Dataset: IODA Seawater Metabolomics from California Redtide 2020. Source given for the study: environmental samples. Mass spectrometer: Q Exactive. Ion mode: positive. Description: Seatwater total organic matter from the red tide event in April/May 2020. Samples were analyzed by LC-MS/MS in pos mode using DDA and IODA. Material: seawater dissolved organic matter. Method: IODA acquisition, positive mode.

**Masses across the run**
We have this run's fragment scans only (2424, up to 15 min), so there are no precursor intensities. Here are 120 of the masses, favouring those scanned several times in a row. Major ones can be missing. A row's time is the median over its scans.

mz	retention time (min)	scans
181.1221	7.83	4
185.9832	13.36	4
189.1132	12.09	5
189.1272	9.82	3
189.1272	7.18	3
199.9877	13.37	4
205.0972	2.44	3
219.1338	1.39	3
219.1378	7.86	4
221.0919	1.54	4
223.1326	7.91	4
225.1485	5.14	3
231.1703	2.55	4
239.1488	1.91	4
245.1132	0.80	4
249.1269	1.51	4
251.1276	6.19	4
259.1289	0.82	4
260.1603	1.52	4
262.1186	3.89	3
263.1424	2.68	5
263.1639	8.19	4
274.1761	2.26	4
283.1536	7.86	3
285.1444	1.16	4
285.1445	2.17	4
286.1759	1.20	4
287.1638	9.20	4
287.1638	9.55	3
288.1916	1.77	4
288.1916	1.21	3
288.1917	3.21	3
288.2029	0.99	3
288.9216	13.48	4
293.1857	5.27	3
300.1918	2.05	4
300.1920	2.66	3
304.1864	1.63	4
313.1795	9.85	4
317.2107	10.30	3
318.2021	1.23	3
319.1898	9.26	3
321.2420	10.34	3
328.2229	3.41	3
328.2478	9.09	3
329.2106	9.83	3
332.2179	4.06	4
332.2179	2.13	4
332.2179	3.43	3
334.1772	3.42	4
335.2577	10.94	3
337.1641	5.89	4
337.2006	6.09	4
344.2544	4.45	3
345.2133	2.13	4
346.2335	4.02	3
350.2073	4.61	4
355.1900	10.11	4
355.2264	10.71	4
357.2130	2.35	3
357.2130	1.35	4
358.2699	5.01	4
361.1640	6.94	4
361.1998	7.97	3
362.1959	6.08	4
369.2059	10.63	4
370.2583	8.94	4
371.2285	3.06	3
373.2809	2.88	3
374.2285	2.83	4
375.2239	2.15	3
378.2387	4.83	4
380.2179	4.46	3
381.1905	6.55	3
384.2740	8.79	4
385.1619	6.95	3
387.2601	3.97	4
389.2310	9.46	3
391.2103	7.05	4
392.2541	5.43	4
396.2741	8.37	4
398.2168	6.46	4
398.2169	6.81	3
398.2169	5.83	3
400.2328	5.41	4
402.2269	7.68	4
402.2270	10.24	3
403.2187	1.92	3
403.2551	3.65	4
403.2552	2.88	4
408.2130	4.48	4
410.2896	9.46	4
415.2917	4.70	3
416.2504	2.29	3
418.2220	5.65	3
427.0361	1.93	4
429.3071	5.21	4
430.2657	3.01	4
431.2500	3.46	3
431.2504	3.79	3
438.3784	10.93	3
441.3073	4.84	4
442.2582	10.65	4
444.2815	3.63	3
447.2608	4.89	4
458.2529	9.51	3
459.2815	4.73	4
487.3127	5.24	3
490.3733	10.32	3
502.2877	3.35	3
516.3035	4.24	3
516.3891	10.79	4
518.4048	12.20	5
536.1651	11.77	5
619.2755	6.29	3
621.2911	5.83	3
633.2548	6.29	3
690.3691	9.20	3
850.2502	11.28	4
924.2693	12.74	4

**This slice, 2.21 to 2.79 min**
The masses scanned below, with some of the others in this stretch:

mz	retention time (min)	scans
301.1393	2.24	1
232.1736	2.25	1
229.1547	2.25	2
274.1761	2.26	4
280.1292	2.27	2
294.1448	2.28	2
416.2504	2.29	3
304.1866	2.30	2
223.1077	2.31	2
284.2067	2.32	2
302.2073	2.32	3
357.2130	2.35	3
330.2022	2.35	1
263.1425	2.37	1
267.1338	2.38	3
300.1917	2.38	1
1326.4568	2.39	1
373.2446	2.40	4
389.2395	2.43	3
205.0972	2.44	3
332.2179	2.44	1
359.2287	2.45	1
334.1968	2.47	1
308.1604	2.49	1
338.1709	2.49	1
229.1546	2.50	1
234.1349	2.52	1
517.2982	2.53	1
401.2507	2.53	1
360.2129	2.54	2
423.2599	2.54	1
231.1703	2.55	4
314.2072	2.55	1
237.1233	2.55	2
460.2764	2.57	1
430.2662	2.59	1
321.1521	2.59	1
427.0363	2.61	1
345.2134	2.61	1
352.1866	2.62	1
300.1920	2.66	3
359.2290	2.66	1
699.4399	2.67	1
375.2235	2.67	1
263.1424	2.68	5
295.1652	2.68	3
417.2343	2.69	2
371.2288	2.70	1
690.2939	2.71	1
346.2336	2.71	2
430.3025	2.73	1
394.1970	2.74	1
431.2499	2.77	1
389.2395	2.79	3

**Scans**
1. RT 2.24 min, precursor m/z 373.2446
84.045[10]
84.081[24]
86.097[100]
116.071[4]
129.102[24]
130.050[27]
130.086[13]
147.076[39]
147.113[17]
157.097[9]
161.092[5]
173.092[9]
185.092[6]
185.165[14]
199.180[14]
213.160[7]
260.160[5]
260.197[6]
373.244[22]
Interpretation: C17H33N4O5+; most likely C17H32N4O5 as [M+H]+. No structure assigned.
Peak assignments: 84.045 C4H6NO+ | 84.081 C5H10N+ | 86.097 C5H12N+ | 116.071 C5H10NO2+ | 129.102 C6H13N2O+ | 130.050 C5H8NO3+ | 130.086 C6H12NO2+ | 147.113 C6H15N2O2+ | 157.097 C7H13N2O2+ | 161.092 C6H13N2O3+ | 173.092 C7H13N2O3+ | 185.092 C8H13N2O3+ | 185.165 C10H21N2O+ | 199.180 C11H23N2O+ | 213.160 C11H21N2O2+ | 260.160 C11H22N3O4+ | 260.197 C12H26N3O3+ | 373.244 precursor

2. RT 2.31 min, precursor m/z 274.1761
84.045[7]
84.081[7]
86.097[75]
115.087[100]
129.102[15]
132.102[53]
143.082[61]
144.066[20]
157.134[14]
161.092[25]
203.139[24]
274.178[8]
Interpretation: C12H24N3O4+; most likely C12H23N3O4 as [M+H]+. No structure assigned.
Peak assignments: 84.045 C4H6NO+ | 84.081 C5H10N+ | 86.097 C5H12N+ | 115.087 C5H11N2O+ | 129.102 C6H13N2O+ | 132.102 C6H14NO2+ | 143.082 C6H11N2O2+ | 144.066 C6H10NO3+ | 157.134 C8H17N2O+ | 161.092 C6H13N2O3+ | 203.139 C9H19N2O3+ (C3H5NO lost) | 274.178 precursor
Chance of each structure for C12H23N3O4 [M+H]+: Ala-Ala-Leu, CC(C)CC(NC(=O)C(C)NC(=O)C(C)N)C(=O)O 0.19 | Ala-Ala-Ile, CCC(C)C(NC(=O)C(C)NC(=O)C(C)N)C(=O)O 0.14 | other 0.67

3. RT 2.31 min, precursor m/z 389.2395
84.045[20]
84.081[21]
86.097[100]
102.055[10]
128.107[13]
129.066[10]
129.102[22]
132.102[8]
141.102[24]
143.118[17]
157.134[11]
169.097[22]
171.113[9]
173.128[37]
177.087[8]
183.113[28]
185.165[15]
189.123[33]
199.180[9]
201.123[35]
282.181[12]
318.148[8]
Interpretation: C17H33N4O6+; most likely C17H32N4O6 as [M+H]+. No structure assigned.
Peak assignments: 84.045 C4H6NO+ | 84.081 C5H10N+ | 86.097 C5H12N+ | 102.055 C4H8NO2+ | 128.107 C7H14NO+ | 129.066 C5H9N2O2+ | 129.102 C6H13N2O+ | 132.102 C6H14NO2+ | 141.102 C7H13N2O+ | 143.118 C7H15N2O+ | 157.134 C8H17N2O+ | 169.097 C8H13N2O2+ | 171.113 C8H15N2O2+ | 173.128 C8H17N2O2+ | 177.087 C6H13N2O4+ | 183.113 C9H15N2O2+ | 185.165 C10H21N2O+ | 189.123 C8H17N2O3+ | 199.180 C11H23N2O+ | 201.123 C9H17N2O3+ | 282.181 C14H24N3O3+

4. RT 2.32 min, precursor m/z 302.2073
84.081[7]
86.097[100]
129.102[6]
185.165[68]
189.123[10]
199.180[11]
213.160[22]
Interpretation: C14H28N3O4+; most likely C14H27N3O4 as [M+H]+. No structure assigned. Class: Polypeptides.
Peak assignments: 84.081 C5H10N+ | 86.097 C5H12N+ | 129.102 C6H13N2O+ | 185.165 C10H21N2O+ | 189.123 C8H17N2O3+ | 199.180 C11H23N2O+ | 213.160 C11H21N2O2+ (C3H7NO2 lost)

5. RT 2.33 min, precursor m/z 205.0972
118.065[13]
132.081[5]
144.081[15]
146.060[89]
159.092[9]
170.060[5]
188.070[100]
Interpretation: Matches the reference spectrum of Tryptophan. Formula C11H12N2O2, ion [M+H]+, structure C(N)(Cc1c[nH]c2ccccc12)C(=O)O. The spectrum does not separate it from O=C(O)CNCc1c[nH]c2ccccc12. Class: Indoles and derivatives.
Peak assignments: 118.065 C8H8N+ (C3H5NO2 lost) | 132.081 C9H10N+ (C2H3NO2 lost) | 144.081 C10H10N+ (CH3NO2 lost) | 146.060 C9H8NO+ (C2H5NO lost) | 159.092 C10H11N2+ (CH2O2 lost) | 170.060 C11H8NO+ (H2O + NH3 lost) | 188.070 C11H10NO2+ (NH3 lost)

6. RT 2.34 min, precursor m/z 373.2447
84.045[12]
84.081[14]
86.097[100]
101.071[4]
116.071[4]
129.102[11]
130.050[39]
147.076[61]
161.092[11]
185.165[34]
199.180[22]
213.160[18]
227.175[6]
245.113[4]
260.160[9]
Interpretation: C17H33N4O5+; most likely C17H32N4O5 as [M+H]+. No structure assigned.
Peak assignments: 84.045 C4H6NO+ | 84.081 C5H10N+ | 86.097 C5H12N+ | 101.071 C4H9N2O+ | 116.071 C5H10NO2+ | 129.102 C6H13N2O+ | 130.050 C5H8NO3+ | 161.092 C6H13N2O3+ | 185.165 C10H21N2O+ | 199.180 C11H23N2O+ | 213.160 C11H21N2O2+ | 227.175 C12H23N2O2+ | 245.113 C10H17N2O5+ | 260.160 C11H22N3O4+

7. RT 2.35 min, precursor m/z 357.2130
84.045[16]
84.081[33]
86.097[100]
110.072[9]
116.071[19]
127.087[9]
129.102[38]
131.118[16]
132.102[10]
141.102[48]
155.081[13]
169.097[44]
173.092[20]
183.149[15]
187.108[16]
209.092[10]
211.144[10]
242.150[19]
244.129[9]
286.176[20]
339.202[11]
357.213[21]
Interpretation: C16H29N4O5+; most likely C16H28N4O5 as [M+H]+. No structure assigned. Class: Polypeptides.
Peak assignments: 84.045 C4H6NO+ | 84.081 C5H10N+ | 86.097 C5H12N+ | 110.072 C5H8N3+ | 116.071 C5H10NO2+ | 127.087 C6H11N2O+ | 129.102 C6H13N2O+ | 131.118 C6H15N2O+ | 132.102 C6H14NO2+ | 141.102 C7H13N2O+ | 155.081 C7H11N2O2+ | 169.097 C8H13N2O2+ | 173.092 C7H13N2O3+ | 183.149 C10H19N2O+ | 187.108 C8H15N2O3+ | 209.092 C10H13N2O3+ | 211.144 C11H19N2O2+ | 242.150 C11H20N3O3+ | 244.129 C10H18N3O4+ | 286.176 C13H24N3O4+ (C3H5NO lost) | 339.202 C16H27N4O4+ (H2O lost) | 357.213 precursor

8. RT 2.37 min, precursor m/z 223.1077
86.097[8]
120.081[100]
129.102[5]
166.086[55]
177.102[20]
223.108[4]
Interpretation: [M+H]+ of Glycyl-L-phenylalanine (C11H14N2O3); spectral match. NCC(=O)NC(Cc1ccccc1)C(=O)O. Compound class: Carboxylic acids and derivatives.
Peak assignments: 120.081 C8H10N+ phenylalanine immonium | 166.086 C9H12NO2+ (C2H3NO lost) | 177.102 C10H13N2O+ (CH2O2 lost) | 223.108 precursor

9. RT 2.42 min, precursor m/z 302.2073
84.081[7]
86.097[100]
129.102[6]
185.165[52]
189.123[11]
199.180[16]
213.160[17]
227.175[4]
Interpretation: C14H28N3O4+; most likely C14H27N3O4 as [M+H]+. No structure assigned.
Peak assignments: 84.081 C5H10N+ | 86.097 C5H12N+ | 129.102 C6H13N2O+ | 185.165 C10H21N2O+ | 189.123 C8H17N2O3+ | 199.180 C11H23N2O+ | 213.160 C11H21N2O2+ (C3H7NO2 lost) | 227.175 C12H23N2O2+ (C2H5NO2 lost)

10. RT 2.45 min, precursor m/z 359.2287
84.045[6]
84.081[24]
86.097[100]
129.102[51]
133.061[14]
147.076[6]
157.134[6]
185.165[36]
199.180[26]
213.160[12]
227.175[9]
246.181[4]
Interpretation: C16H31N4O5+; most likely C16H30N4O5 as [M+H]+. No structure assigned. Class: Polypeptides.
Peak assignments: 84.045 C4H6NO+ | 84.081 C5H10N+ | 86.097 C5H12N+ | 129.102 C6H13N2O+ | 133.061 C4H9N2O3+ | 157.134 C8H17N2O+ | 185.165 C10H21N2O+ | 199.180 C11H23N2O+ | 213.160 C11H21N2O2+ | 227.175 C12H23N2O2+ | 246.181 C11H24N3O3+

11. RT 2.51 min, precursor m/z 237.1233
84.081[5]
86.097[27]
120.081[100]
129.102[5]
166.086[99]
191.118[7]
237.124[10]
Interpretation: C12H17N2O3+; most likely C12H16N2O3 as [M+H]+. No structure assigned. Class: Carboxylic acids and derivatives.
Peak assignments: 84.081 C5H10N+ | 86.097 C5H12N+ | 120.081 C8H10N+ | 129.102 C6H13N2O+ | 166.086 C9H12NO2+ (C3H5NO lost) | 191.118 C11H15N2O+ (CH2O2 lost) | 237.124 precursor
Chance of each structure for C12H16N2O3 [M+H]+: Ala-phe, CC(N)C(=O)NC(Cc1ccccc1)C(=O)O 0.30 | other 0.70

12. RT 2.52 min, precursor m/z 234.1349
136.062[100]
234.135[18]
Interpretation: C11H16N5O+; most likely C11H15N5O as [M+H]+. No structure assigned. Class: Imidazopyrimidines.
Peak assignments: 136.062 C5H6N5+ (C6H10O lost) | 234.135 precursor

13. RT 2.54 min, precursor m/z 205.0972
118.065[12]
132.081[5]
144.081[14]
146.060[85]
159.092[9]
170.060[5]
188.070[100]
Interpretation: Level 2: Tryptophan | C11H12N2O2 | [M+H]+ | NC(Cc1c[nH]c2ccccc12)C(=O)O The spectrum does not separate it from O=C(O)CNCc1c[nH]c2ccccc12. Class: Indoles and derivatives.
Peak assignments: 118.065 C8H8N+ (C3H5NO2 lost) | 132.081 C9H10N+ (C2H3NO2 lost) | 144.081 C10H10N+ (CH3NO2 lost) | 146.060 C9H8NO+ (C2H5NO lost) | 159.092 C10H11N2+ (CH2O2 lost) | 170.060 C11H8NO+ (H2O + NH3 lost) | 188.070 C11H10NO2+ (NH3 lost)

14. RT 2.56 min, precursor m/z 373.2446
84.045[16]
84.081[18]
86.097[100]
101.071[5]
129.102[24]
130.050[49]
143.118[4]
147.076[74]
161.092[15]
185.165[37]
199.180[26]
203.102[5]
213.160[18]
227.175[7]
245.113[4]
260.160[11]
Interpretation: C17H33N4O5+; most likely C17H32N4O5 as [M+H]+. No structure assigned.
Peak assignments: 84.045 C4H6NO+ | 84.081 C5H10N+ | 86.097 C5H12N+ | 101.071 C4H9N2O+ | 129.102 C6H13N2O+ | 130.050 C5H8NO3+ | 143.118 C7H15N2O+ | 161.092 C6H13N2O3+ | 185.165 C10H21N2O+ | 199.180 C11H23N2O+ | 203.102 C8H15N2O4+ | 213.160 C11H21N2O2+ | 227.175 C12H23N2O2+ | 245.113 C10H17N2O5+ | 260.160 C11H22N3O4+

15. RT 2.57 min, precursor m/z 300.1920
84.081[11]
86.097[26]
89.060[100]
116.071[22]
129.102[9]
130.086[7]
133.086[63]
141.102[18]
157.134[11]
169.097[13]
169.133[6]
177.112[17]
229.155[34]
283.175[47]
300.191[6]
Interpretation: Best ion formula, uncertain: C14H26N3O4+.
Peak assignments: 84.081 C5H10N+ | 86.097 C5H12N+ | 116.071 C5H10NO2+ | 129.102 C6H13N2O+ | 130.086 C6H12NO2+ | 141.102 C7H13N2O+ | 157.134 C8H17N2O+ | 169.097 C8H13N2O2+ | 169.133 C9H17N2O+ | 229.155 C11H21N2O3+ (C3H5NO lost) | 300.191 precursor

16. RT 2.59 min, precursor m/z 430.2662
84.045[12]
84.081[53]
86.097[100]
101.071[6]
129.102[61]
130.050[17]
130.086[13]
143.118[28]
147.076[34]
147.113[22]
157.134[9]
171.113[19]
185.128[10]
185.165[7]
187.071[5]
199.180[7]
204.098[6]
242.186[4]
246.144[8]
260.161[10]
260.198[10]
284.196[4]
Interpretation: C19H36N5O6+; most likely C19H35N5O6 as [M+H]+. No structure assigned.
Peak assignments: 84.045 C4H6NO+ | 84.081 C5H10N+ | 86.097 C5H12N+ | 101.071 C4H9N2O+ | 129.102 C6H13N2O+ | 130.050 C5H8NO3+ | 130.086 C6H12NO2+ | 143.118 C7H15N2O+ | 147.113 C6H15N2O2+ | 157.134 C8H17N2O+ | 171.113 C8H15N2O2+ | 185.128 C9H17N2O2+ | 185.165 C10H21N2O+ | 187.071 C7H11N2O4+ | 199.180 C11H23N2O+ | 204.098 C7H14N3O4+ | 242.186 C12H24N3O2+ | 246.144 C10H20N3O4+ | 260.161 C11H22N3O4+ | 260.198 C12H26N3O3+ | 284.196 C14H26N3O3+

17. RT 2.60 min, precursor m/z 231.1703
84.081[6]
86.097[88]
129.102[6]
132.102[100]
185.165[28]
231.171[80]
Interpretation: C11H23N2O3+; most likely C11H22N2O3 as [M+H]+. No structure assigned. Class: Carboxylic acids and derivatives.
Peak assignments: 84.081 C5H10N+ | 86.097 C5H12N+ | 129.102 C6H13N2O+ | 132.102 C6H14NO2+ (C5H9NO lost) | 185.165 C10H21N2O+ (CH2O2 lost) | 231.171 precursor
Chance of each structure for C11H22N2O3 [M+H]+: Valylleucine, CC(C)CC(NC(=O)C(N)C(C)C)C(=O)O 0.25 | ValylIsoleucine, CCC(C)C(NC(=O)C(N)C(C)C)C(=O)O 0.11 | Leucylvaline, CC(C)CC(N)C(=O)NC(C(=O)O)C(C)C 0.04 | other 0.60

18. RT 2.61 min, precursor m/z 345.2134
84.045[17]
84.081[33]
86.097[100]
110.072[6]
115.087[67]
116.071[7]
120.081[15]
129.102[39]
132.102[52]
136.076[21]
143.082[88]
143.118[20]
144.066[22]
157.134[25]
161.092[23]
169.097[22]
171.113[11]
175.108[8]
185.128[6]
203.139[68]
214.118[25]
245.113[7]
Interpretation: C15H29N4O5+; most likely C15H28N4O5 as [M+H]+. No structure assigned.
Peak assignments: 84.045 C4H6NO+ | 84.081 C5H10N+ | 86.097 C5H12N+ | 110.072 C5H8N3+ | 115.087 C5H11N2O+ | 116.071 C5H10NO2+ | 120.081 C8H10N+ | 129.102 C6H13N2O+ | 132.102 C6H14NO2+ | 136.076 C8H10NO+ | 143.082 C6H11N2O2+ | 143.118 C7H15N2O+ | 144.066 C6H10NO3+ | 157.134 C8H17N2O+ | 161.092 C6H13N2O3+ | 169.097 C8H13N2O2+ | 171.113 C8H15N2O2+ | 175.108 C7H15N2O3+ | 185.128 C9H17N2O2+ | 203.139 C9H19N2O3+ | 214.118 C9H16N3O3+ | 245.113 C10H17N2O5+
Chance of each structure for C15H28N4O5 [M+H]+: CC(C)CC(NC(=O)C(C)NC(=O)C(C)NC(=O)C(C)N)C(=O)O 0.07 | CCC(C)C(NC(=O)C(C)NC(=O)C(C)NC(=O)C(C)N)C(=O)O (in silico) 0.05 | other 0.88

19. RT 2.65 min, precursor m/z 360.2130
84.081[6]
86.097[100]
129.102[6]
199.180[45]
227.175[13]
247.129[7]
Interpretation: C16H30N3O6+; most likely C16H29N3O6 as [M+H]+. No structure assigned.
Peak assignments: 84.081 C5H10N+ | 86.097 C5H12N+ | 129.102 C6H13N2O+ | 199.180 C11H23N2O+ | 227.175 C12H23N2O2+ | 247.129 C10H19N2O5+
Chance of each structure for C16H29N3O6 [M+H]+: Ile-Ile-Asp, CCC(C)C(N)C(=O)NC(C(=O)NC(CC(=O)O)C(=O)O)C(C)CC 0.11 | Ile-Leu-Asp, CCC(C)C(N)C(=O)NC(CC(C)C)C(=O)NC(CC(=O)O)C(=O)O 0.09 | Leu-Ile-Asp, CCC(C)C(NC(=O)C(N)CC(C)C)C(=O)NC(CC(=O)O)C(=O)O 0.08 | Leu-Leu-Asp, CC(C)CC(N)C(=O)NC(CC(C)C)C(=O)NC(CC(=O)O)C(=O)O 0.06 | other 0.66

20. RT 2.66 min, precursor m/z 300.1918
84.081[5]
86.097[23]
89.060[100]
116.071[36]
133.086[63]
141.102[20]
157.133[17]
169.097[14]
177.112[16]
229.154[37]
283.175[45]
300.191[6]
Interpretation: C14H26N3O4+; most likely C14H25N3O4 as [M+H]+. No structure assigned.
Peak assignments: 84.081 C5H10N+ | 86.097 C5H12N+ | 116.071 C5H10NO2+ | 141.102 C7H13N2O+ | 157.133 C8H17N2O+ | 169.097 C8H13N2O2+ | 229.154 C11H21N2O3+ (C3H5NO lost) | 300.191 precursor

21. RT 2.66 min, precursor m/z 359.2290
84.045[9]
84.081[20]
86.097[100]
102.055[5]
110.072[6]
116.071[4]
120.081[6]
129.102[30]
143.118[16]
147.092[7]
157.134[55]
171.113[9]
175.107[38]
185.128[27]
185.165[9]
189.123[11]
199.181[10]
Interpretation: C16H31N4O5+; most likely C16H30N4O5 as [M+H]+. No structure assigned.
Peak assignments: 84.045 C4H6NO+ | 84.081 C5H10N+ | 86.097 C5H12N+ | 102.055 C4H8NO2+ | 110.072 C5H8N3+ | 116.071 C5H10NO2+ | 120.081 C8H10N+ | 129.102 C6H13N2O+ | 143.118 C7H15N2O+ | 157.134 C8H17N2O+ | 171.113 C8H15N2O2+ | 175.107 C7H15N2O3+ | 185.128 C9H17N2O2+ | 185.165 C10H21N2O+ | 189.123 C8H17N2O3+ | 199.181 C11H23N2O+

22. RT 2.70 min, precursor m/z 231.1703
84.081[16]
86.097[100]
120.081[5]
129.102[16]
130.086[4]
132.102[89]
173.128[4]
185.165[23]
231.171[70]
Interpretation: C11H23N2O3+; most likely C11H22N2O3 as [M+H]+. No structure assigned. Class: Carboxylic acids and derivatives.
Peak assignments: 84.081 C5H10N+ | 86.097 C5H12N+ | 120.081 C8H10N+ | 129.102 C6H13N2O+ | 130.086 C6H12NO2+ | 132.102 C6H14NO2+ (C5H9NO lost) | 173.128 C8H17N2O2+ (C3H6O lost) | 185.165 C10H21N2O+ (CH2O2 lost) | 231.171 precursor
Chance of each structure for C11H22N2O3 [M+H]+: Valylleucine, CC(C)CC(NC(=O)C(N)C(C)C)C(=O)O 0.25 | ValylIsoleucine, CCC(C)C(NC(=O)C(N)C(C)C)C(=O)O 0.11 | Leucylvaline, CC(C)CC(N)C(=O)NC(C(=O)O)C(C)C 0.04 | other 0.60

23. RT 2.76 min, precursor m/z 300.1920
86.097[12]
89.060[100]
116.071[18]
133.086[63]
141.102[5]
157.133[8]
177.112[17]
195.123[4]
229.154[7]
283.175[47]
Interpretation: C14H26N3O4+; most likely C14H25N3O4 as [M+H]+. No structure assigned.
Peak assignments: 86.097 C5H12N+ | 116.071 C5H10NO2+ | 141.102 C7H13N2O+ | 157.133 C8H17N2O+ | 229.154 C11H21N2O3+ (C3H5NO lost)

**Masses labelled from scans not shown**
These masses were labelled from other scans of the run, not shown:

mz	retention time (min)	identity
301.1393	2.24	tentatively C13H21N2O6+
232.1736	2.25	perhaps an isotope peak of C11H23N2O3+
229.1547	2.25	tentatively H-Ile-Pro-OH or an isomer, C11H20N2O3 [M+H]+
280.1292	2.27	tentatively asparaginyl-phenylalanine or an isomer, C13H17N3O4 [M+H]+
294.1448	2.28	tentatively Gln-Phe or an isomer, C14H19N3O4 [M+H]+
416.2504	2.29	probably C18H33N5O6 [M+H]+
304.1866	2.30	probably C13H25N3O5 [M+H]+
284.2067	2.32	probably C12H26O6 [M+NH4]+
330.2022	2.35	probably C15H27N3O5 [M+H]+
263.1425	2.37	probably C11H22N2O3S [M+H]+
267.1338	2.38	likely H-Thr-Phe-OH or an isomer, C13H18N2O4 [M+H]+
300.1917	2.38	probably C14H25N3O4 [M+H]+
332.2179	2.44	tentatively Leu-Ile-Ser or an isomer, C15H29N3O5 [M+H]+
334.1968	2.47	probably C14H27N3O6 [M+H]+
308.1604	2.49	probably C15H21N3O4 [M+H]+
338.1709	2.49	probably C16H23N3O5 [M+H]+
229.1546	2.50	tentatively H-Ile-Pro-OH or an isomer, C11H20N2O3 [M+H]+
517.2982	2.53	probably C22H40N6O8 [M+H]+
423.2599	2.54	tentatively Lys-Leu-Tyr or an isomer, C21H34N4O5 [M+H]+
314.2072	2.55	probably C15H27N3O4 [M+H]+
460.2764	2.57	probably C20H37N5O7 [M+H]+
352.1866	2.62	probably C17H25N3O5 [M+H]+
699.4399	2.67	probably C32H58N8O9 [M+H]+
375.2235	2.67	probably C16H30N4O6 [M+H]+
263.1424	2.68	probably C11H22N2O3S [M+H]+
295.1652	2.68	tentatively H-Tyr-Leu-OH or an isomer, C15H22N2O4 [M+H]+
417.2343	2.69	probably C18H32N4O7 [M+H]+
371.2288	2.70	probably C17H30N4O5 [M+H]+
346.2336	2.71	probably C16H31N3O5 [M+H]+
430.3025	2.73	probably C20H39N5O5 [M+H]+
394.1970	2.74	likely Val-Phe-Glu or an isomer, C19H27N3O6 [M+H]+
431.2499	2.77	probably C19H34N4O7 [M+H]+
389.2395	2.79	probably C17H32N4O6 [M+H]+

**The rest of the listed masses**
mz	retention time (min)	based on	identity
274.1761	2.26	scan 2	probably C12H23N3O4 [M+H]+
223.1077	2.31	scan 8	putatively Glycyl-L-phenylalanine, C11H14N2O3 [M+H]+
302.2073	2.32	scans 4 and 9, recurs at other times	probably C14H27N3O4 [M+H]+ (perhaps background, or a peak's tail)
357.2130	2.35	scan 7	probably C16H28N4O5 [M+H]+
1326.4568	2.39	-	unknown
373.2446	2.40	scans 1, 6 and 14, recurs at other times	probably C17H32N4O5 [M+H]+ (perhaps background, or a peak's tail)
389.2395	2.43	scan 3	probably C17H32N4O6 [M+H]+
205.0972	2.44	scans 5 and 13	putatively Tryptophan or an isomer, C11H12N2O2 [M+H]+
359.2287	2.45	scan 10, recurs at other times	probably C16H30N4O5 [M+H]+ (perhaps background, or a peak's tail)
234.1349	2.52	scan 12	probably C11H15N5O [M+H]+
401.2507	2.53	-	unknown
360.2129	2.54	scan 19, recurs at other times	probably C16H29N3O6 [M+H]+ (perhaps background, or a peak's tail)
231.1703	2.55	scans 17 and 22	probably C11H22N2O3 [M+H]+
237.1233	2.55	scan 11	probably C12H16N2O3 [M+H]+
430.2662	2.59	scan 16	probably C19H35N5O6 [M+H]+
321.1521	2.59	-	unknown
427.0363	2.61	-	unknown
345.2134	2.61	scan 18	probably C15H28N4O5 [M+H]+
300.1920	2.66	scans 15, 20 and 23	probably C14H25N3O4 [M+H]+
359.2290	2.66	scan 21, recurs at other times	probably C16H30N4O5 [M+H]+ (perhaps background, or a peak's tail)
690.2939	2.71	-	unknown